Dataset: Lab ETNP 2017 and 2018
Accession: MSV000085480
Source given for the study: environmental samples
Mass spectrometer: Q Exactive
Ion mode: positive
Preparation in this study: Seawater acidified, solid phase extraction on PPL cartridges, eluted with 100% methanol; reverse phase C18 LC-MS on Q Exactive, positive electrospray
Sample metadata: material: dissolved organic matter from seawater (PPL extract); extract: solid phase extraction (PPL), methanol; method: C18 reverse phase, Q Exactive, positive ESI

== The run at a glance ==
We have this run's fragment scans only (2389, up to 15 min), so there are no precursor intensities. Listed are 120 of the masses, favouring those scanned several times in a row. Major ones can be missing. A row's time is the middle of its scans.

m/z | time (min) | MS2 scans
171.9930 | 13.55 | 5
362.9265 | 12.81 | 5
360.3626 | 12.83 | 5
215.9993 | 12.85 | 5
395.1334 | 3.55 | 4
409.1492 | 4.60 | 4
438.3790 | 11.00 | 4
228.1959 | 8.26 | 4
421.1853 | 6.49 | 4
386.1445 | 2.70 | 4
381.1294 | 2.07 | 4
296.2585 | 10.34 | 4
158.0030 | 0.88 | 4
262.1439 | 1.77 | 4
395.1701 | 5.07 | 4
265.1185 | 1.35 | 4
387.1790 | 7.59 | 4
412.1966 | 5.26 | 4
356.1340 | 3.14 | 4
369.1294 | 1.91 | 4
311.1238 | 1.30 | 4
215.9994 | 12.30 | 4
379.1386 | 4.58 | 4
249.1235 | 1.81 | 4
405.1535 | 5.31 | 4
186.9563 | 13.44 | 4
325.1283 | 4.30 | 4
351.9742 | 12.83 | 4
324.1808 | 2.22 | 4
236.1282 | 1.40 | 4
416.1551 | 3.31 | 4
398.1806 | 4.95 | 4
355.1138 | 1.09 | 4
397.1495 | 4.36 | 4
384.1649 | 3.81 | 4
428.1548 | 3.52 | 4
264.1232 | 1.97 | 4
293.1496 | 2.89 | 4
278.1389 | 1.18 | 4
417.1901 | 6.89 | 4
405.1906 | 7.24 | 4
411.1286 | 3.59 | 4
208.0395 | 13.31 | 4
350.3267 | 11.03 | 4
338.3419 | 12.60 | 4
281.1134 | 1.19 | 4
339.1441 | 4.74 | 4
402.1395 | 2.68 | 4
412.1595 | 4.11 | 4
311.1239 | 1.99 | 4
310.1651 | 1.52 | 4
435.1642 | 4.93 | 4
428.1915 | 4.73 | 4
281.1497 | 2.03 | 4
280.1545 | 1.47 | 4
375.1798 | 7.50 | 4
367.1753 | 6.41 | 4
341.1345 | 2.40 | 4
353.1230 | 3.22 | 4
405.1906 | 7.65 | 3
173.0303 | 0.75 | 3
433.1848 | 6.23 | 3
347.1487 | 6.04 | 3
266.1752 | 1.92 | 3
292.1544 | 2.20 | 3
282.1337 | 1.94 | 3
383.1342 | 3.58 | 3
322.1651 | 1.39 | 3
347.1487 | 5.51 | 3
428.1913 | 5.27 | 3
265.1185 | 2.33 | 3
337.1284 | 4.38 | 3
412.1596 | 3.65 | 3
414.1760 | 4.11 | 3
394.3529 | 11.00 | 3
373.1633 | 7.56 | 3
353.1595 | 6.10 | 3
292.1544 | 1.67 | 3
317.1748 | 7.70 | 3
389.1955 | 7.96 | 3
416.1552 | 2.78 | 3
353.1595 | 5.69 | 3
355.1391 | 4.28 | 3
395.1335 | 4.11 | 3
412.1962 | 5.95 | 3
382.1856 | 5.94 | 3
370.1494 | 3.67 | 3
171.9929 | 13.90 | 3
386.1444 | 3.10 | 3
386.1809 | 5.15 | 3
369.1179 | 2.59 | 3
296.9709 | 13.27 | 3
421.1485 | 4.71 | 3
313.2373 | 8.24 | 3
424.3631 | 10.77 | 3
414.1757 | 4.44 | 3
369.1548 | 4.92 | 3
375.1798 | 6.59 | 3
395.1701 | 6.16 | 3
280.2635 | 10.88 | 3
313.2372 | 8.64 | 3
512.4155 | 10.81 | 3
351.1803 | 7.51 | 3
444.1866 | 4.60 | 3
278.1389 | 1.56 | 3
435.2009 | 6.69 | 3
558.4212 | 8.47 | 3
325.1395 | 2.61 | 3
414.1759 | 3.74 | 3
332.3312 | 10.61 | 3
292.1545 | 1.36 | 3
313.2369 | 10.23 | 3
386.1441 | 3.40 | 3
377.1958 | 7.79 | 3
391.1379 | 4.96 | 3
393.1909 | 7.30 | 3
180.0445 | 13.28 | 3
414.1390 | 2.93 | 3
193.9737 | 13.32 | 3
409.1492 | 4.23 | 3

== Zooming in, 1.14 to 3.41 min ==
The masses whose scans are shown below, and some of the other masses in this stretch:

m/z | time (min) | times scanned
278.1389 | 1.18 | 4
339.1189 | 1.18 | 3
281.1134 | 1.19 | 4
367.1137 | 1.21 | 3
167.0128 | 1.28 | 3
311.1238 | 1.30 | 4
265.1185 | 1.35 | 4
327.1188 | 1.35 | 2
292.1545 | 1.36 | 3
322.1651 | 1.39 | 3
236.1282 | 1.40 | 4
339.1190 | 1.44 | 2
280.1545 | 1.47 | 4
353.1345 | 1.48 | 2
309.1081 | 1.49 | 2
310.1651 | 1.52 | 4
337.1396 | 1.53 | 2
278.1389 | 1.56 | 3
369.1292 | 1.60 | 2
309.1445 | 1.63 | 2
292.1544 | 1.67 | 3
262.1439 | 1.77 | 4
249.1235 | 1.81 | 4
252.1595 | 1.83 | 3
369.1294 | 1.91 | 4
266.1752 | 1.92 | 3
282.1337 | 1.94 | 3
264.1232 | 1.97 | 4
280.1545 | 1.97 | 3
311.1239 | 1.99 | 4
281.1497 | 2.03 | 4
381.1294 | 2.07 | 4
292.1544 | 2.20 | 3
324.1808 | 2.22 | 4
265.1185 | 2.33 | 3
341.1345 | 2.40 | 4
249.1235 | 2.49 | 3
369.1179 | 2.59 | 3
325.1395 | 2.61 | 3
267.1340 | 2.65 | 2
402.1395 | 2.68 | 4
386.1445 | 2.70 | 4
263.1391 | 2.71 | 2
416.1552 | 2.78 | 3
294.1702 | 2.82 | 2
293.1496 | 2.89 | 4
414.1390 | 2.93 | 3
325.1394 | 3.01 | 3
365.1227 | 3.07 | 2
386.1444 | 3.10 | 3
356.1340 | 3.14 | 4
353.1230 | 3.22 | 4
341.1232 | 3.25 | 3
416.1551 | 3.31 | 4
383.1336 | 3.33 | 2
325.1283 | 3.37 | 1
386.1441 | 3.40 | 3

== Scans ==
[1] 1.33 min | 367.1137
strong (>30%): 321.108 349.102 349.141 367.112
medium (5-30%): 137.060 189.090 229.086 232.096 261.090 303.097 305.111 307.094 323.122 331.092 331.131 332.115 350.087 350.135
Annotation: Ion formula C16H19N2O8+; adduct and structure open.

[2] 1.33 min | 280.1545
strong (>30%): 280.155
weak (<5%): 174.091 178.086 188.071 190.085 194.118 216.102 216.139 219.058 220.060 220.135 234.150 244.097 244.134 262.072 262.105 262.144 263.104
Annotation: Tentative composition C15H22NO4+.

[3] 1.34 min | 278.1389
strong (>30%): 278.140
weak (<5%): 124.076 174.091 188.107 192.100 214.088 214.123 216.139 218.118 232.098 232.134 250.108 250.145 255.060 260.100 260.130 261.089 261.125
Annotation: Ion formula C15H20NO4+; adduct and structure open. (p = 0.94).
Peak assignments:
  124.076: C7H10NO+
  174.091: C11H12NO+
  188.107: C12H14NO+
  214.123: C14H16NO+
  216.139: C14H18NO+
  218.118: C13H16NO2+
  232.098: C13H14NO3+
  232.134: C14H18NO2+
  250.108: C13H16NO4+
  278.140: C15H20NO4+ precursor

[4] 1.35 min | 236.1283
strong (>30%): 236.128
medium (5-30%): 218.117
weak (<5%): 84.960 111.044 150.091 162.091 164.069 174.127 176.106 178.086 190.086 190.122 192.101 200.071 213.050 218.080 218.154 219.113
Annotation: Ion C13H18NO3+, likely [M+H]+ of C13H17NO3; structure open. (p = 0.70).
Candidates for C13H17NO3 [M+H]+, with the chance of each:
  Virosine B, O=C1C=C2CC3C(O)CC2(O1)C1CCCCN31 (16%)
  O=C1C=C2CC(O)C3CC2(O1)C1CCCCN31 (4%)
  O=C1C=C2C(O)CC3CC2(O1)C1CCCCN31 (3%)
  something else (77%)
Peak assignments:
  111.044: C6H7O2+
  150.091: C9H12NO+
  162.091: C10H12NO+
  174.127: C12H16N+
  176.106: C11H14NO+
  178.086: C10H12NO2+
  190.086: C11H12NO2+
  190.122: C12H16NO+
  192.101: C11H14NO2+
  218.117: C13H16NO2+
  236.128: C13H18NO3+ precursor

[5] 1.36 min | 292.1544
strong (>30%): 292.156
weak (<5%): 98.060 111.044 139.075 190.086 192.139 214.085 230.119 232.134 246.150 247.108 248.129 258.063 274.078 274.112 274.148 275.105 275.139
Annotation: Ion C16H22NO4+, likely [M+H]+ of C16H21NO4; structure open.

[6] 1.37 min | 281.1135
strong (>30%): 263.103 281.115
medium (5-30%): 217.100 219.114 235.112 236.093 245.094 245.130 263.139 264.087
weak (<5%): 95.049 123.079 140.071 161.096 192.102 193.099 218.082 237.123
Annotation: Ion formula C13H17N2O5+; adduct and structure open. This scan alone may not settle the call.

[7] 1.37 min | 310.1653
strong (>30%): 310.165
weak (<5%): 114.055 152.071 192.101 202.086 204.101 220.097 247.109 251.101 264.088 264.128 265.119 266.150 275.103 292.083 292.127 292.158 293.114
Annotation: Tentative composition C16H24NO5+.

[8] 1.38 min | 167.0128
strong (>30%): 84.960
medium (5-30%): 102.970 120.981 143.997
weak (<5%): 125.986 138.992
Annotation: Reads as inorganic or metal-containing ion. (p = 0.80)

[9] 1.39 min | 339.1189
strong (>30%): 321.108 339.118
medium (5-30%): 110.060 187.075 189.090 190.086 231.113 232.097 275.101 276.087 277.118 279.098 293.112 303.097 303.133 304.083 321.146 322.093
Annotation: Ion C15H19N2O7+, likely [M+H]+ of C15H18N2O7; structure open. (p = 0.86).
Peak assignments:
  110.060: C6H8NO+
  187.075: C12H11O2+
  189.090: C12H13O2+
  190.086: C11H12NO2+
  231.113: C13H15N2O2+
  232.097: C13H14NO3+
  275.101: C11H17NO7+•
  276.087: C14H14NO5+
  277.118: C14H17N2O4+
  279.098: C13H15N2O5+
  303.097: C15H15N2O5+
  321.108: C15H17N2O6+
  339.118: C15H19N2O7+ precursor

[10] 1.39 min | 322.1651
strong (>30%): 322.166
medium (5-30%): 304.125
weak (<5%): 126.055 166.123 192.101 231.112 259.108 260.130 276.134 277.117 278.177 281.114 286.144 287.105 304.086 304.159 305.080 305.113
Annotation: Tentative composition C17H24NO5+. This scan alone may not settle the call.

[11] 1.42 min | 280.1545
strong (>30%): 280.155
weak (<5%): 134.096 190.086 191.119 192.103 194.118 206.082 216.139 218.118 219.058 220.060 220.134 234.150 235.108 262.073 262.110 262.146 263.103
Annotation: Tentative composition C15H22NO4+.

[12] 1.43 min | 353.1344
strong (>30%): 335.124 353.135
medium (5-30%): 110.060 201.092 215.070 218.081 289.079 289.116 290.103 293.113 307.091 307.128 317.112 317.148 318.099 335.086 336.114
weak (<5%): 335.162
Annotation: Tentative composition C16H21N2O7+. (p = 0.60).
Peak assignments:
  110.060: C6H8NO+
  201.092: C13H13O2+
  215.070: C13H11O3+
  218.081: C12H12NO3+
  289.116: C12H19NO7+•
  290.103: C15H16NO5+
  293.113: C14H17N2O5+
  307.128: C15H19N2O5+
  335.124: C16H19N2O6+
  353.135: C16H21N2O7+ precursor

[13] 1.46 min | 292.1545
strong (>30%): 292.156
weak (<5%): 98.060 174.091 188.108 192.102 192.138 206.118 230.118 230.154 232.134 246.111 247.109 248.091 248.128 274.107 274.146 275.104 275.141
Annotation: Ion C16H22NO4+, likely [M+H]+ of C16H21NO4; structure open. (p = 0.83).
Candidates for C16H21NO4 [M+H]+, with the chance of each:
  Cc1cc(OCC2CO2)ccc1N(CC1CO1)CC1CO1 (37%)
  something else (63%)
Peak assignments:
  98.060: C5H8NO+
  174.091: C11H12NO+
  188.108: C12H14NO+
  192.102: C11H14NO2+
  192.138: C12H18NO+
  206.118: C12H16NO2+
  230.118: C14H16NO2+
  230.154: C15H20NO+
  232.134: C14H18NO2+
  248.128: C14H18NO3+
  292.156: C16H22NO4+ precursor

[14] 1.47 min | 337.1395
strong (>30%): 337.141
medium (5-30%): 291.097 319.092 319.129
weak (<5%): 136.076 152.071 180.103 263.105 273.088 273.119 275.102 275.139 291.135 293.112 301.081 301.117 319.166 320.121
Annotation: Tentative composition C16H21N2O6+. (p = 0.73).
Peak assignments:
  136.076: C8H10NO+
  152.071: C8H10NO2+
  180.103: C10H14NO2+
  273.088: C14H13N2O4+
  275.102: C14H15N2O4+
  275.139: C15H19N2O3+
  291.135: C15H19N2O4+
  319.129: C16H19N2O5+
  337.141: C16H21N2O6+ precursor

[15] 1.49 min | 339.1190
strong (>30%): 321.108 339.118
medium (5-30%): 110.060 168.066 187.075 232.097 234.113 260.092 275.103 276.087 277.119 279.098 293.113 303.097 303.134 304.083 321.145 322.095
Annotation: Ion C15H19N2O7+, likely [M+H]+ of C15H18N2O7; structure open. (p = 0.86).
Peak assignments:
  110.060: C6H8NO+
  168.066: C8H10NO3+
  187.075: C12H11O2+
  232.097: C13H14NO3+
  234.113: C13H16NO3+
  260.092: C14H14NO4+
  275.103: C14H15N2O4+
  276.087: C14H14NO5+
  277.119: C14H17N2O4+
  279.098: C13H15N2O5+
  293.113: C14H17N2O5+
  304.083: C15H14NO6+
  321.108: C15H17N2O6+
  339.118: C15H19N2O7+ precursor

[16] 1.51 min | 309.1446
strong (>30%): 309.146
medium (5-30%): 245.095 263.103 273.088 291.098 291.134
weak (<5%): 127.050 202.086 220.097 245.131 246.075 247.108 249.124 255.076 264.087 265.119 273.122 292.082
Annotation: Ion formula C15H21N2O5+; adduct and structure open.

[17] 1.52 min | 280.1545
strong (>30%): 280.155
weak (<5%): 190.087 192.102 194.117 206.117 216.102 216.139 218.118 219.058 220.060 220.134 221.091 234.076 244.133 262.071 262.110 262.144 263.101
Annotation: Tentative composition C15H22NO4+. (p = 0.76).
Peak assignments:
  190.087: C11H12NO2+
  192.102: C11H14NO2+
  194.117: C11H16NO2+
  206.117: C12H16NO2+
  216.102: C13H14NO2+
  216.139: C14H18NO+
  218.118: C13H16NO2+
  244.133: C15H18NO2+
  262.144: C15H20NO3+
  280.155: C15H22NO4+ precursor

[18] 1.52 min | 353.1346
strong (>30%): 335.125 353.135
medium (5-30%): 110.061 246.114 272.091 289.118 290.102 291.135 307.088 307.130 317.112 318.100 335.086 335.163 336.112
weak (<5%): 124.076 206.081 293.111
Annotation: Tentative composition C16H21N2O7+. (p = 0.60).
Peak assignments:
  110.061: C6H8NO+
  124.076: C7H10NO+
  206.081: C11H12NO3+
  246.114: C14H16NO3+
  272.091: C15H14NO4+
  289.118: C15H17N2O4+
  290.102: C15H16NO5+
  291.135: C15H19N2O4+
  307.130: C15H19N2O5+
  335.125: C16H19N2O6+
  353.135: C16H21N2O7+ precursor

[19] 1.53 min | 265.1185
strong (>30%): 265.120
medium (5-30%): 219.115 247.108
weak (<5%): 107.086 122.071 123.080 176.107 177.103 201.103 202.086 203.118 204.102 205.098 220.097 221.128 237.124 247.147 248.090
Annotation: Mass differences fit H2O to 247.108, CO2 to 221.128, C2H4O2 to 205.098, CH2O2 + H2O to 201.103. Fragments with one fitting formula: 122.071 C6H8N3+, 107.086 C8H11+.

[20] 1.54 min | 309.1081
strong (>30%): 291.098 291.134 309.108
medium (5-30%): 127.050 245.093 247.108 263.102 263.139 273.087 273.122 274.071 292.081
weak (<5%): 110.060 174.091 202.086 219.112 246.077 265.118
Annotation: Ion C14H17N2O6+, likely [M+H]+ of C14H16N2O6; structure open. (p = 0.84).
Candidates for C14H16N2O6 [M+H]+, with the chance of each:
  Indicaxanthin, O=C([O-])C1=CC(=CC=[N+]2CCCC2C(=O)O)CC(C(=O)O)N1 (10%)
  something else (90%)
Peak assignments:
  110.060: C6H8NO+
  127.050: C5H7N2O2+
  174.091: C11H12NO+
  202.086: C12H12NO2+
  219.112: C12H15N2O2+
  246.077: C13H12NO4+
  247.108: C13H15N2O3+
  263.102: C13H15N2O4+
  265.118: C13H17N2O4+
  273.087: C14H13N2O4+
  274.071: C14H12NO5+
  291.098: C14H15N2O5+
  292.081: C14H14NO6+
  309.108: C14H17N2O6+ precursor

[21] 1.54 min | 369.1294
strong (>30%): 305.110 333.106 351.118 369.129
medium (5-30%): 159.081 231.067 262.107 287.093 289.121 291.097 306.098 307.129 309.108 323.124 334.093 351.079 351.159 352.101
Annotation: Ion formula C16H21N2O8+; adduct and structure open. This scan alone may not settle the call. (p = 0.92).
Peak assignments:
  159.081: C11H11O+
  262.107: C14H16NO4+
  291.097: C14H15N2O5+
  306.098: C15H16NO6+
  307.129: C15H19N2O5+
  309.108: C14H17N2O6+
  323.124: C15H19N2O6+
  334.093: C16H16NO7+
  351.118: C16H19N2O7+
  369.129: C16H21N2O8+ precursor

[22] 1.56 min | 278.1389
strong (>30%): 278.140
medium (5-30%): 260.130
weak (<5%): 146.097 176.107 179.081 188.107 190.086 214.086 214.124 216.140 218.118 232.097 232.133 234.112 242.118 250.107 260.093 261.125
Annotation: Ion C15H20NO4+, likely [M+H]+ of C15H19NO4; structure open. (p = 0.72).
Peak assignments:
  146.097: C10H12N+
  176.107: C11H14NO+
  188.107: C12H14NO+
  190.086: C11H12NO2+
  214.086: C13H12NO2+
  218.118: C13H16NO2+
  232.097: C13H14NO3+
  232.133: C14H18NO2+
  242.118: C15H16NO2+
  250.107: C13H16NO4+
  278.140: C15H20NO4+ precursor

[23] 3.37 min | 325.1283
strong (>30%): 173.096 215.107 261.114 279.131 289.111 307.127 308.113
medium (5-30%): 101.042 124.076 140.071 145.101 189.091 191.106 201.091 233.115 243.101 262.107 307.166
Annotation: Tentative composition C16H21O7+. Possibly formed in the source.

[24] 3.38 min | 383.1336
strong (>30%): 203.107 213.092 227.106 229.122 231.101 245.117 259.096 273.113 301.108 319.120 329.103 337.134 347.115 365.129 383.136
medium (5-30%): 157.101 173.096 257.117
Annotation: Ion C18H23O9+, likely [M+H]+ of C18H22O9; structure open. (p = 0.88).
Peak assignments:
  157.101: C12H13+
  173.096: C12H13O+
  203.107: C13H15O2+
  213.092: C14H13O2+
  227.106: C15H15O2+
  229.122: C15H17O2+
  231.101: C14H15O3+
  245.117: C15H17O3+
  257.117: C16H17O3+
  259.096: C15H15O4+
  273.113: C16H17O4+
  301.108: C17H17O5+
  329.103: C18H17O6+
  383.136: C18H23O9+ precursor

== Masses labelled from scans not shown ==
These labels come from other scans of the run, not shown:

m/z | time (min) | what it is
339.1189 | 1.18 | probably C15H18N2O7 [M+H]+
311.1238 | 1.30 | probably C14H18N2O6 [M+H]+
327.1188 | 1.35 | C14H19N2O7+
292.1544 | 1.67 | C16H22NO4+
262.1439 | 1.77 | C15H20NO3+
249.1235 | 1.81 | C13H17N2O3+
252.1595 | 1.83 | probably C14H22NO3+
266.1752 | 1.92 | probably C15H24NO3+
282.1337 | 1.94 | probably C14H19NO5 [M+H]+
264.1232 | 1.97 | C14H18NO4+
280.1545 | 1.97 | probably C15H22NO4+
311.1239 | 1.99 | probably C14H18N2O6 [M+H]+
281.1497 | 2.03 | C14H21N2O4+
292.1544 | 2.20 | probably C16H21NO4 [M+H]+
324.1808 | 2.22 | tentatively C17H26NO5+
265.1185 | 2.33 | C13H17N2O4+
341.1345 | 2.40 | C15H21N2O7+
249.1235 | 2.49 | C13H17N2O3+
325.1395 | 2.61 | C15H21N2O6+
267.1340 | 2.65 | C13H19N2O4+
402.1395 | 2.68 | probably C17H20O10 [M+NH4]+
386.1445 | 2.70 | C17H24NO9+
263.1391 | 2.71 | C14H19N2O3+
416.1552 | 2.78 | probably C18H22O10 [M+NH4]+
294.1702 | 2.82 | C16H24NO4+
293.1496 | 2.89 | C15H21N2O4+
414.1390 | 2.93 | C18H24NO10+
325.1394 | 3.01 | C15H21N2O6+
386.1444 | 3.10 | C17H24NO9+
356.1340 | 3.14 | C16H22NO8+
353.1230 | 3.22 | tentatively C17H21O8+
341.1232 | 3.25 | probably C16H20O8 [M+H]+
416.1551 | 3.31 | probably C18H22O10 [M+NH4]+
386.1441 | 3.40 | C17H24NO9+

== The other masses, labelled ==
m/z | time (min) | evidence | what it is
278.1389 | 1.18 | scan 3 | C15H20NO4+
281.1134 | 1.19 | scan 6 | probably C13H17N2O5+
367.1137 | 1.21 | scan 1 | probably C16H19N2O8+
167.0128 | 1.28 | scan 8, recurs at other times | probably an inorganic or metal-containing ion (perhaps background, or a peak's tail)
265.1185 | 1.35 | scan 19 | no label
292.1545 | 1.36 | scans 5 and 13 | probably C16H21NO4 [M+H]+
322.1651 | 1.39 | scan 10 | tentatively C17H24NO5+
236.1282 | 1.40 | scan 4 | probably C13H17NO3 [M+H]+
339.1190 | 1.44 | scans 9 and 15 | probably C15H18N2O7 [M+H]+
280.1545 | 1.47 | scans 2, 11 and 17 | tentatively C15H22NO4+
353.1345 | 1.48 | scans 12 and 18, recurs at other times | tentatively C16H21N2O7+ (perhaps background, or a peak's tail)
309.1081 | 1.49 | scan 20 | probably C14H16N2O6 [M+H]+
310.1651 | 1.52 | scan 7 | tentatively C16H24NO5+
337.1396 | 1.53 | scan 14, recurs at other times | tentatively C16H21N2O6+ (perhaps background, or a peak's tail)
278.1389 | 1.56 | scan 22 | probably C15H19NO4 [M+H]+
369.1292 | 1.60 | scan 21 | probably C16H21N2O8+
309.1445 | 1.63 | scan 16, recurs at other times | probably C15H21N2O5+ (perhaps background, or a peak's tail)
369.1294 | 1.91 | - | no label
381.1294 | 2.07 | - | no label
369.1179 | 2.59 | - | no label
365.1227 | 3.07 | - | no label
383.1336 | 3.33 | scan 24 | probably C18H22O9 [M+H]+
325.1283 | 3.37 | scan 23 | tentatively C16H21O7+